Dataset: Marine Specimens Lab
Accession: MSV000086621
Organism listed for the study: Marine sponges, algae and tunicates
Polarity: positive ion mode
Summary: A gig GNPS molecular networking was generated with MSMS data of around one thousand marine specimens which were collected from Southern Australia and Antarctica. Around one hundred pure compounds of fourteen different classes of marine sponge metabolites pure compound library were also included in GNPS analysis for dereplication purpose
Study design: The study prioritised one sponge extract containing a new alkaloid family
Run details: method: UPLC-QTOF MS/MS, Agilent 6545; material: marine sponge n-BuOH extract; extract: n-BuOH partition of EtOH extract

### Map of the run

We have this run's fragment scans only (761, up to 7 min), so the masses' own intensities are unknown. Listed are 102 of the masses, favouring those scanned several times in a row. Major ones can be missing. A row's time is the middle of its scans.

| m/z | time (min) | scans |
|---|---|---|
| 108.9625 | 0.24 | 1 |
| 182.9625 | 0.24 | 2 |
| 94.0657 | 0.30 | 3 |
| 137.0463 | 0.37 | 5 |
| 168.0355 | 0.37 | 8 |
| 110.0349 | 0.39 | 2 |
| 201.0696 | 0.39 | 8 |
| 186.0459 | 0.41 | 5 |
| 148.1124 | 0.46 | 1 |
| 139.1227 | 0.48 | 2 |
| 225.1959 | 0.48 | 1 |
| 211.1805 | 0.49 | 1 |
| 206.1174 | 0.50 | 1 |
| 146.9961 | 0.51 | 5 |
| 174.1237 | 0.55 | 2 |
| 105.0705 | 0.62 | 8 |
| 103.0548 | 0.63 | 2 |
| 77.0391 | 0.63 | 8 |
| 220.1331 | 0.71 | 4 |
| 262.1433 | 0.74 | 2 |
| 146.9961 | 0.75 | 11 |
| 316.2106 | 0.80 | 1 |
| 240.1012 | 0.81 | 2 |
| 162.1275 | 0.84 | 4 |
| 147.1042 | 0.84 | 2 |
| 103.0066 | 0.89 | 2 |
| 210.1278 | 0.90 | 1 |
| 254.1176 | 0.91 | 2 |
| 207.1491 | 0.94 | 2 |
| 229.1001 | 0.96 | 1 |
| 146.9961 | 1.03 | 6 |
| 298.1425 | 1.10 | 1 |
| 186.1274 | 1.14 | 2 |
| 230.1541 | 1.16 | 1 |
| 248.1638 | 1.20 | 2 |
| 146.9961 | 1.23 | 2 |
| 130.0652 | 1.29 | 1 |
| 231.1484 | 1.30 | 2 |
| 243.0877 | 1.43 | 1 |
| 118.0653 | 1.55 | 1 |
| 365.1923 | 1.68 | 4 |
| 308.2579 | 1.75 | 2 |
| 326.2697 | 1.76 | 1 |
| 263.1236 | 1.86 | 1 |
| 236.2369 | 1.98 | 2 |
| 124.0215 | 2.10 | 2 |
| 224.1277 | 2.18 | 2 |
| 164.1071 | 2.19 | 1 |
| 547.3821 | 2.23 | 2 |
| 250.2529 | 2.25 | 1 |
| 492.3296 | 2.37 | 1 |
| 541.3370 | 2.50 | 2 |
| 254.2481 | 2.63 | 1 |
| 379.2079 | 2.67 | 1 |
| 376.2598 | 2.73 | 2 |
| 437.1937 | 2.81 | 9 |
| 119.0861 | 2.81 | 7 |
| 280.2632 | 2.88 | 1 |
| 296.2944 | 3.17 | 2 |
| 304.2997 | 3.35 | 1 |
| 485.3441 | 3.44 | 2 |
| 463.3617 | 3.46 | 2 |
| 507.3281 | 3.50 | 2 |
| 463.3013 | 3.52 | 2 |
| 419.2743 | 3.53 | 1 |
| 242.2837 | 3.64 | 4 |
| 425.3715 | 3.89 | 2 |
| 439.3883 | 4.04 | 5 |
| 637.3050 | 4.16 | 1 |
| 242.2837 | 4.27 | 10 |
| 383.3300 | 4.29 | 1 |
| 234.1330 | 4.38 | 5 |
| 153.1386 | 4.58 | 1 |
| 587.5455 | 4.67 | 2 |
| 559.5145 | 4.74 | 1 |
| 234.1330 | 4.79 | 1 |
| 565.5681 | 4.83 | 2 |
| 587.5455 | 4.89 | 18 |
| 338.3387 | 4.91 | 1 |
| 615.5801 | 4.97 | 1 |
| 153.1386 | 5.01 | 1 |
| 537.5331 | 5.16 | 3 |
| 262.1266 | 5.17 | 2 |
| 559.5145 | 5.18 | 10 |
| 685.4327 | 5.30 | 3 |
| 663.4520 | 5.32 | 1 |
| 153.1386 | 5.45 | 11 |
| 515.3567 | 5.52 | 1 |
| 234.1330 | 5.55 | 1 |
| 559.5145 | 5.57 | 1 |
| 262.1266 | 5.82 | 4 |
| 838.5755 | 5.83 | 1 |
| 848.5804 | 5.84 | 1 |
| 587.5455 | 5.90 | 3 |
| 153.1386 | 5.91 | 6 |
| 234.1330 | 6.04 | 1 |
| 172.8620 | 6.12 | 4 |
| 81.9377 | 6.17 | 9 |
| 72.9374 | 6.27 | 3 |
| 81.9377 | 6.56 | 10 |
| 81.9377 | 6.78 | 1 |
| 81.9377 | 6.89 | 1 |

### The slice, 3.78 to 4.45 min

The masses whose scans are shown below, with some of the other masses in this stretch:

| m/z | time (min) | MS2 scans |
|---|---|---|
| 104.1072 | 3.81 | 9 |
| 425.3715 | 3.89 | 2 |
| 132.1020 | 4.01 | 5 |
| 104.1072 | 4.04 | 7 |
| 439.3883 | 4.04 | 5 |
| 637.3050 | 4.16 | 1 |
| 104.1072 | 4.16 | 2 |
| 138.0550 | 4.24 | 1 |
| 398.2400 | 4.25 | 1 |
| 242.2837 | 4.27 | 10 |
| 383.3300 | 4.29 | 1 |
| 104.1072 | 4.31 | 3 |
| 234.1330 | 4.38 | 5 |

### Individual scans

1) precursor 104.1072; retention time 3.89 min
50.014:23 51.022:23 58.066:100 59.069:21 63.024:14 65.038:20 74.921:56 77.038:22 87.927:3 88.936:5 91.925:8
The ion is C5H14NO+. A better scan would help confirm this.

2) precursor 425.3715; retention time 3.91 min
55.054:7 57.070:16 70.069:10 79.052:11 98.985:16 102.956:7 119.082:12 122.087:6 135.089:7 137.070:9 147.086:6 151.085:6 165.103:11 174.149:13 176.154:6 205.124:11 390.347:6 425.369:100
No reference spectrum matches. No formula scored well. By mass alone: 57.070 C4H9+, 55.054 C4H7+.

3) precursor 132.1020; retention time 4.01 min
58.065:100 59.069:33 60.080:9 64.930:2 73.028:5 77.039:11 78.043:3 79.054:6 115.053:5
Likely Beta-alanine betaine, C[N+](C)(C)CCC(=O)[O-] or a close isomer (C6H13NO2, [M+H]+). Class: Organonitrogen compounds.
Fragment ions:
79.054: C6H7+ (loss of 2 H2O + NH3)
73.028: C3H5O2+ (loss of C3H9N)
60.080: C3H10N+ protonated trimethylamine
58.065: C3H8N+ dimethyliminium

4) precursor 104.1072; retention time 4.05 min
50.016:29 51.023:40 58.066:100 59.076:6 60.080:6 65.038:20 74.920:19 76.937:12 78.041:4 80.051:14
The ion is C5H14NO+. A better scan would help confirm this.

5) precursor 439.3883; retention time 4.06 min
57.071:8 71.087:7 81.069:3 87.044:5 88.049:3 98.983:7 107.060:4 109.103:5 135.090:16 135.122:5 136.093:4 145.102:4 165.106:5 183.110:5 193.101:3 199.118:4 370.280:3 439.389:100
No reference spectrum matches. No formula scored well. By mass alone: 145.102 C11H13+, 87.044 C4H7O2+.

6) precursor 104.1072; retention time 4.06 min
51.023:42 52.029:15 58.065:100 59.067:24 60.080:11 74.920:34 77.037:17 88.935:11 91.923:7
The ion is C5H14NO+.

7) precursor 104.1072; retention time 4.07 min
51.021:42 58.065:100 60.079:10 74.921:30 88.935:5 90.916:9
The ion is C5H14NO+. Class: Organonitrogen compounds. A better scan would help confirm this.
Fragment ions:
58.065: C3H8N+ (loss of C2H6O)

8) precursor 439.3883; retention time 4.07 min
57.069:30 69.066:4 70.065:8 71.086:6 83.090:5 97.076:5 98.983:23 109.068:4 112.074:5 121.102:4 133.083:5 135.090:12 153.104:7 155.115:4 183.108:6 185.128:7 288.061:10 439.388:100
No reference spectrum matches. No formula scored well. By mass alone: 121.102 C9H13+, 97.076 C5H9N2+, 71.086 C5H11+, 70.065 C4H8N+, 57.069 C4H9+.

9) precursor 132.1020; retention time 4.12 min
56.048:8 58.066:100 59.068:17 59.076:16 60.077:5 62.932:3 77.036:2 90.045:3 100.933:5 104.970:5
The ion is C6H14NO2+. A better scan would help confirm this.
Fragment ions:
58.066: C3H8N+ (loss of C3H6O2)
56.048: C3H6N+ (loss of C3H8O2)
Structure candidates, most likely first:
0.23 Beta-alanine betaine, C[N+](C)(C)CCC(=O)[O-] as [M]+
0.06 Alanine betaine, CC(C(=O)[O-])[N+](C)(C)C as [M+H]+
0.05 (3-hydroxy-2-oxopropyl)-trimethylazanium, C[N+](C)(C)CC(=O)CO as [M]+
0.04 (2-methoxy-2-oxoethyl)-trimethylazanium, COC(=O)C[N+](C)(C)C as [M]+
0.62 none of these

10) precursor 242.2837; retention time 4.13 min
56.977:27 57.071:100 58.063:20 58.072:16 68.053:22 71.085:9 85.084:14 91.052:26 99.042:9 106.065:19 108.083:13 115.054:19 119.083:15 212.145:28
The ion is C16H36N+. Much of the strong signal is not assigned to this ion.

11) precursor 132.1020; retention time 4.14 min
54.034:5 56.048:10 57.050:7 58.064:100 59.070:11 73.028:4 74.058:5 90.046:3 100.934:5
The ion is C6H14NO2+.
Fragment ions:
58.064: C3H8N+ (loss of C3H6O2)
56.048: C3H6N+ (loss of C3H8O2)
54.034: C3H4N+
Structure candidates, most likely first:
0.26 Beta-alanine betaine, C[N+](C)(C)CCC(=O)[O-] as [M]+
0.06 Alanine betaine, CC(C(=O)[O-])[N+](C)(C)C as [M+H]+
0.06 (3-hydroxy-2-oxopropyl)-trimethylazanium, C[N+](C)(C)CC(=O)CO as [M]+
0.04 (2-methoxy-2-oxoethyl)-trimethylazanium, COC(=O)C[N+](C)(C)C as [M]+
0.58 none of these

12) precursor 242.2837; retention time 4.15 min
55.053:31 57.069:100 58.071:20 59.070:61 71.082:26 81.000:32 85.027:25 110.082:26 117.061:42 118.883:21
The ion is C16H36N+. Much of the strong signal is not assigned to this ion.

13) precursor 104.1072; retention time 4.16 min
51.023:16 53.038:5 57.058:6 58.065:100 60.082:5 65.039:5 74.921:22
The ion is C5H14NO+. Class: Organonitrogen compounds. Possibly formed in the source.
Fragment ions:
58.065: C3H8N+ (loss of C2H6O)
53.038: C4H5+

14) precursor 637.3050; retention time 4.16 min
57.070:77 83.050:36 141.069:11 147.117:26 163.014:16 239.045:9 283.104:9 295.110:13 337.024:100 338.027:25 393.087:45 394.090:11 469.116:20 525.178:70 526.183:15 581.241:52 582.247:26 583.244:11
Likely formula C33H50O8P2 ([M+H]+, ion C33H51O8P2+).
Fragment ions:
581.241: C29H43O8P2+ (loss of C4H8)
525.178: C25H35O8P2+
469.116: C21H27O8P2+
393.087: C15H23O8P2+
163.014: C5H8O4P+
147.117: C11H15+
141.069: C11H9+
83.050: C5H7O+
57.070: C4H9+
Structure candidates for C33H50O8P2 [M+H]+, most likely first:
0.48 CC(C)(C)c1ccc(OP2(=O)OCC3(CO2)COP(=O)(Oc2ccc(C(C)(C)C)cc2C(C)(C)C)OC3)c(C(C)(C)C)c1
0.52 none of these

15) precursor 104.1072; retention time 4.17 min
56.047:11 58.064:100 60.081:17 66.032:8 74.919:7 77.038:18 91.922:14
[M]+ of C5H14NO, probably Choline, C[N+](C)(C)CCO. Class: Organonitrogen compounds. A better scan would help confirm this.
Fragment ions:
60.081: C3H10N+ protonated trimethylamine
58.064: C3H8N+ dimethyliminium
Structure candidates for C5H14NO [M]+, most likely first:
0.80 Choline, C[N+](C)(C)CCO
0.20 none of these

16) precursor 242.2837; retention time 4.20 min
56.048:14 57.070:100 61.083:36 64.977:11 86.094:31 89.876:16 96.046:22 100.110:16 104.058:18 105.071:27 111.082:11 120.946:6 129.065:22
The ion is C16H36N+. Much of the strong signal is not assigned to this ion.

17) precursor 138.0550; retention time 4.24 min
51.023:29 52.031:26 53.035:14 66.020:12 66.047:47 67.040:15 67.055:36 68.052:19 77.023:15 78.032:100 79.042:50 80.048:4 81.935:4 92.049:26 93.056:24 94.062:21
The ion is C7H8NO2+. Class: Pyridines and derivatives.
Fragment ions:
92.049: C6H6N+ (loss of CH2O2)
78.032: C5H4N+ (loss of C2H4O2)
67.055: C5H7+ (loss of C2HNO2)
51.023: C4H3+ (loss of C3H5NO2)

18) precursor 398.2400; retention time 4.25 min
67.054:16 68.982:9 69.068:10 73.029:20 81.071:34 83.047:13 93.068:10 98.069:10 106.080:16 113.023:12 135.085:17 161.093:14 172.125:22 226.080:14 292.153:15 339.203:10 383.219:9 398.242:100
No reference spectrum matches. No formula scored well. By mass alone: 113.023 C5H5O3+, 81.071 C6H9+, 73.029 C3H5O2+, 69.068 C5H9+, 67.054 C5H7+.

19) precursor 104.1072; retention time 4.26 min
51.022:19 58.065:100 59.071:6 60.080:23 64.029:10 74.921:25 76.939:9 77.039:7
The ion is C5H14NO+. Class: Organonitrogen compounds.
Fragment ions:
60.080: C3H10N+ (loss of C2H4O)
58.065: C3H8N+ (loss of C2H6O)

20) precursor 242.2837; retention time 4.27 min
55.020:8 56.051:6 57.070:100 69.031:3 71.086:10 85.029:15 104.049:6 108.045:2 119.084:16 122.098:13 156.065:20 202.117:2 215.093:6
The ion is C16H36N+. Class: Organonitrogen compounds.
Fragment ions:
71.086: C5H11+
57.070: C4H9+

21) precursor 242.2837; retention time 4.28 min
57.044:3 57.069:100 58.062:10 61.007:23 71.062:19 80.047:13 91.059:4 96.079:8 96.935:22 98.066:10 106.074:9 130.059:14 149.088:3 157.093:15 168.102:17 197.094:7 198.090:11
The ion is C16H36N+.

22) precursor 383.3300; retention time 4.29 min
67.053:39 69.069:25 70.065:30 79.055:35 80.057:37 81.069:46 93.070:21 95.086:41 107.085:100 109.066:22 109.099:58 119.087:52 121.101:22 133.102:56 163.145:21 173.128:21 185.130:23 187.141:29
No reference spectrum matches. No formula scored well. By mass alone: 133.102 C10H13+, 109.066 C7H9O+, 95.086 C7H11+, 93.070 C7H9+, 79.055 C6H7+, 70.065 C4H8N+, 69.069 C5H9+.

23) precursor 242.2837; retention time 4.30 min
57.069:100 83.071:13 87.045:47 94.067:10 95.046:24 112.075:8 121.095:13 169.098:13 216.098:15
The ion is C16H36N+. Much of the strong signal is not assigned to this ion.

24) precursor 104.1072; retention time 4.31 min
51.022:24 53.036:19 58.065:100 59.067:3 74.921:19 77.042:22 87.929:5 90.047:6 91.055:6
[M]+ of C5H14NO, probably Choline, C[N+](C)(C)CCO. Class: Organonitrogen compounds. A better scan would help confirm this.
Fragment ions:
58.065: C3H8N+ dimethyliminium
Structure candidates for C5H14NO [M]+, most likely first:
0.80 Choline, C[N+](C)(C)CCO
0.20 none of these

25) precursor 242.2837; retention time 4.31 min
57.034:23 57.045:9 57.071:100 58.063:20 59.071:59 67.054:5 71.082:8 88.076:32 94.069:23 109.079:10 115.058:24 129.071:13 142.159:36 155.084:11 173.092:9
The ion is C16H36N+. Much of the strong signal is not assigned to this ion.

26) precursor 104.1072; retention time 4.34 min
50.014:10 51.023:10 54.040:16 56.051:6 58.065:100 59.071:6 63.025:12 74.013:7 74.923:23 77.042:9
[M]+ of C5H14NO, probably Choline, C[N+](C)(C)CCO. Class: Organonitrogen compounds. A better scan would help confirm this.
Fragment ions:
58.065: C3H8N+ dimethyliminium
Structure candidates for C5H14NO [M]+, most likely first:
0.80 Choline, C[N+](C)(C)CCO
0.20 none of these

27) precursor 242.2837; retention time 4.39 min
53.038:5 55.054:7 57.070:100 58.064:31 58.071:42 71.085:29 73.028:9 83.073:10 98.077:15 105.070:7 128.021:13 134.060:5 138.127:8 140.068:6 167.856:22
The ion is C16H36N+. Class: Organonitrogen compounds.
Fragment ions:
71.085: C5H11+
58.064: C3H8N+
57.070: C4H9+
55.054: C4H7+

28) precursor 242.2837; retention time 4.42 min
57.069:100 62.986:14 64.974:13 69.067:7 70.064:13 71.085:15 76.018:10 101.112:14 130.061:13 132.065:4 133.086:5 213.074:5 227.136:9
The ion is C16H36N+. Class: Organonitrogen compounds.
Fragment ions:
71.085: C5H11+
57.069: C4H9+

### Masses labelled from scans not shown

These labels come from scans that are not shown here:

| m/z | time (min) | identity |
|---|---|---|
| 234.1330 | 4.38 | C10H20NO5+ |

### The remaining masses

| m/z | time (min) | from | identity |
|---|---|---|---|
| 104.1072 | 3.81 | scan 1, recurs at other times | probably C5H14NO+ (perhaps background, or a peak's tail) |
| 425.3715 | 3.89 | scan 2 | unassigned |
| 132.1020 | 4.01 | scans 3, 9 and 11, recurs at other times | likely Beta-alanine betaine or an isomer, C6H13NO2 [M+H]+ (perhaps background, or a peak's tail) |
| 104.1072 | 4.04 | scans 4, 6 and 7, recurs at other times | probably C5H14NO+ (perhaps background, or a peak's tail) |
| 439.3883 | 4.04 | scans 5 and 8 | unassigned |
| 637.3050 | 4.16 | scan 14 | probably C33H50O8P2 [M+H]+ |
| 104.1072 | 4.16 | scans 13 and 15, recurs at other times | likely Choline, C5H14NO [M]+ (perhaps background, or a peak's tail) |
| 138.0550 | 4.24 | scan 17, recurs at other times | C7H8NO2+ (perhaps background, or a peak's tail) |
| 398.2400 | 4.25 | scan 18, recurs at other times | unassigned (perhaps background, or a peak's tail) |
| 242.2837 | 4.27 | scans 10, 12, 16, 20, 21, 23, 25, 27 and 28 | probably C16H36N+ (the spectrum may be mixed) |
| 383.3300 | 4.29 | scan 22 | unassigned |
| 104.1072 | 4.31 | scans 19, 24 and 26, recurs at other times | likely Choline, C5H14NO [M]+ (perhaps background, or a peak's tail) |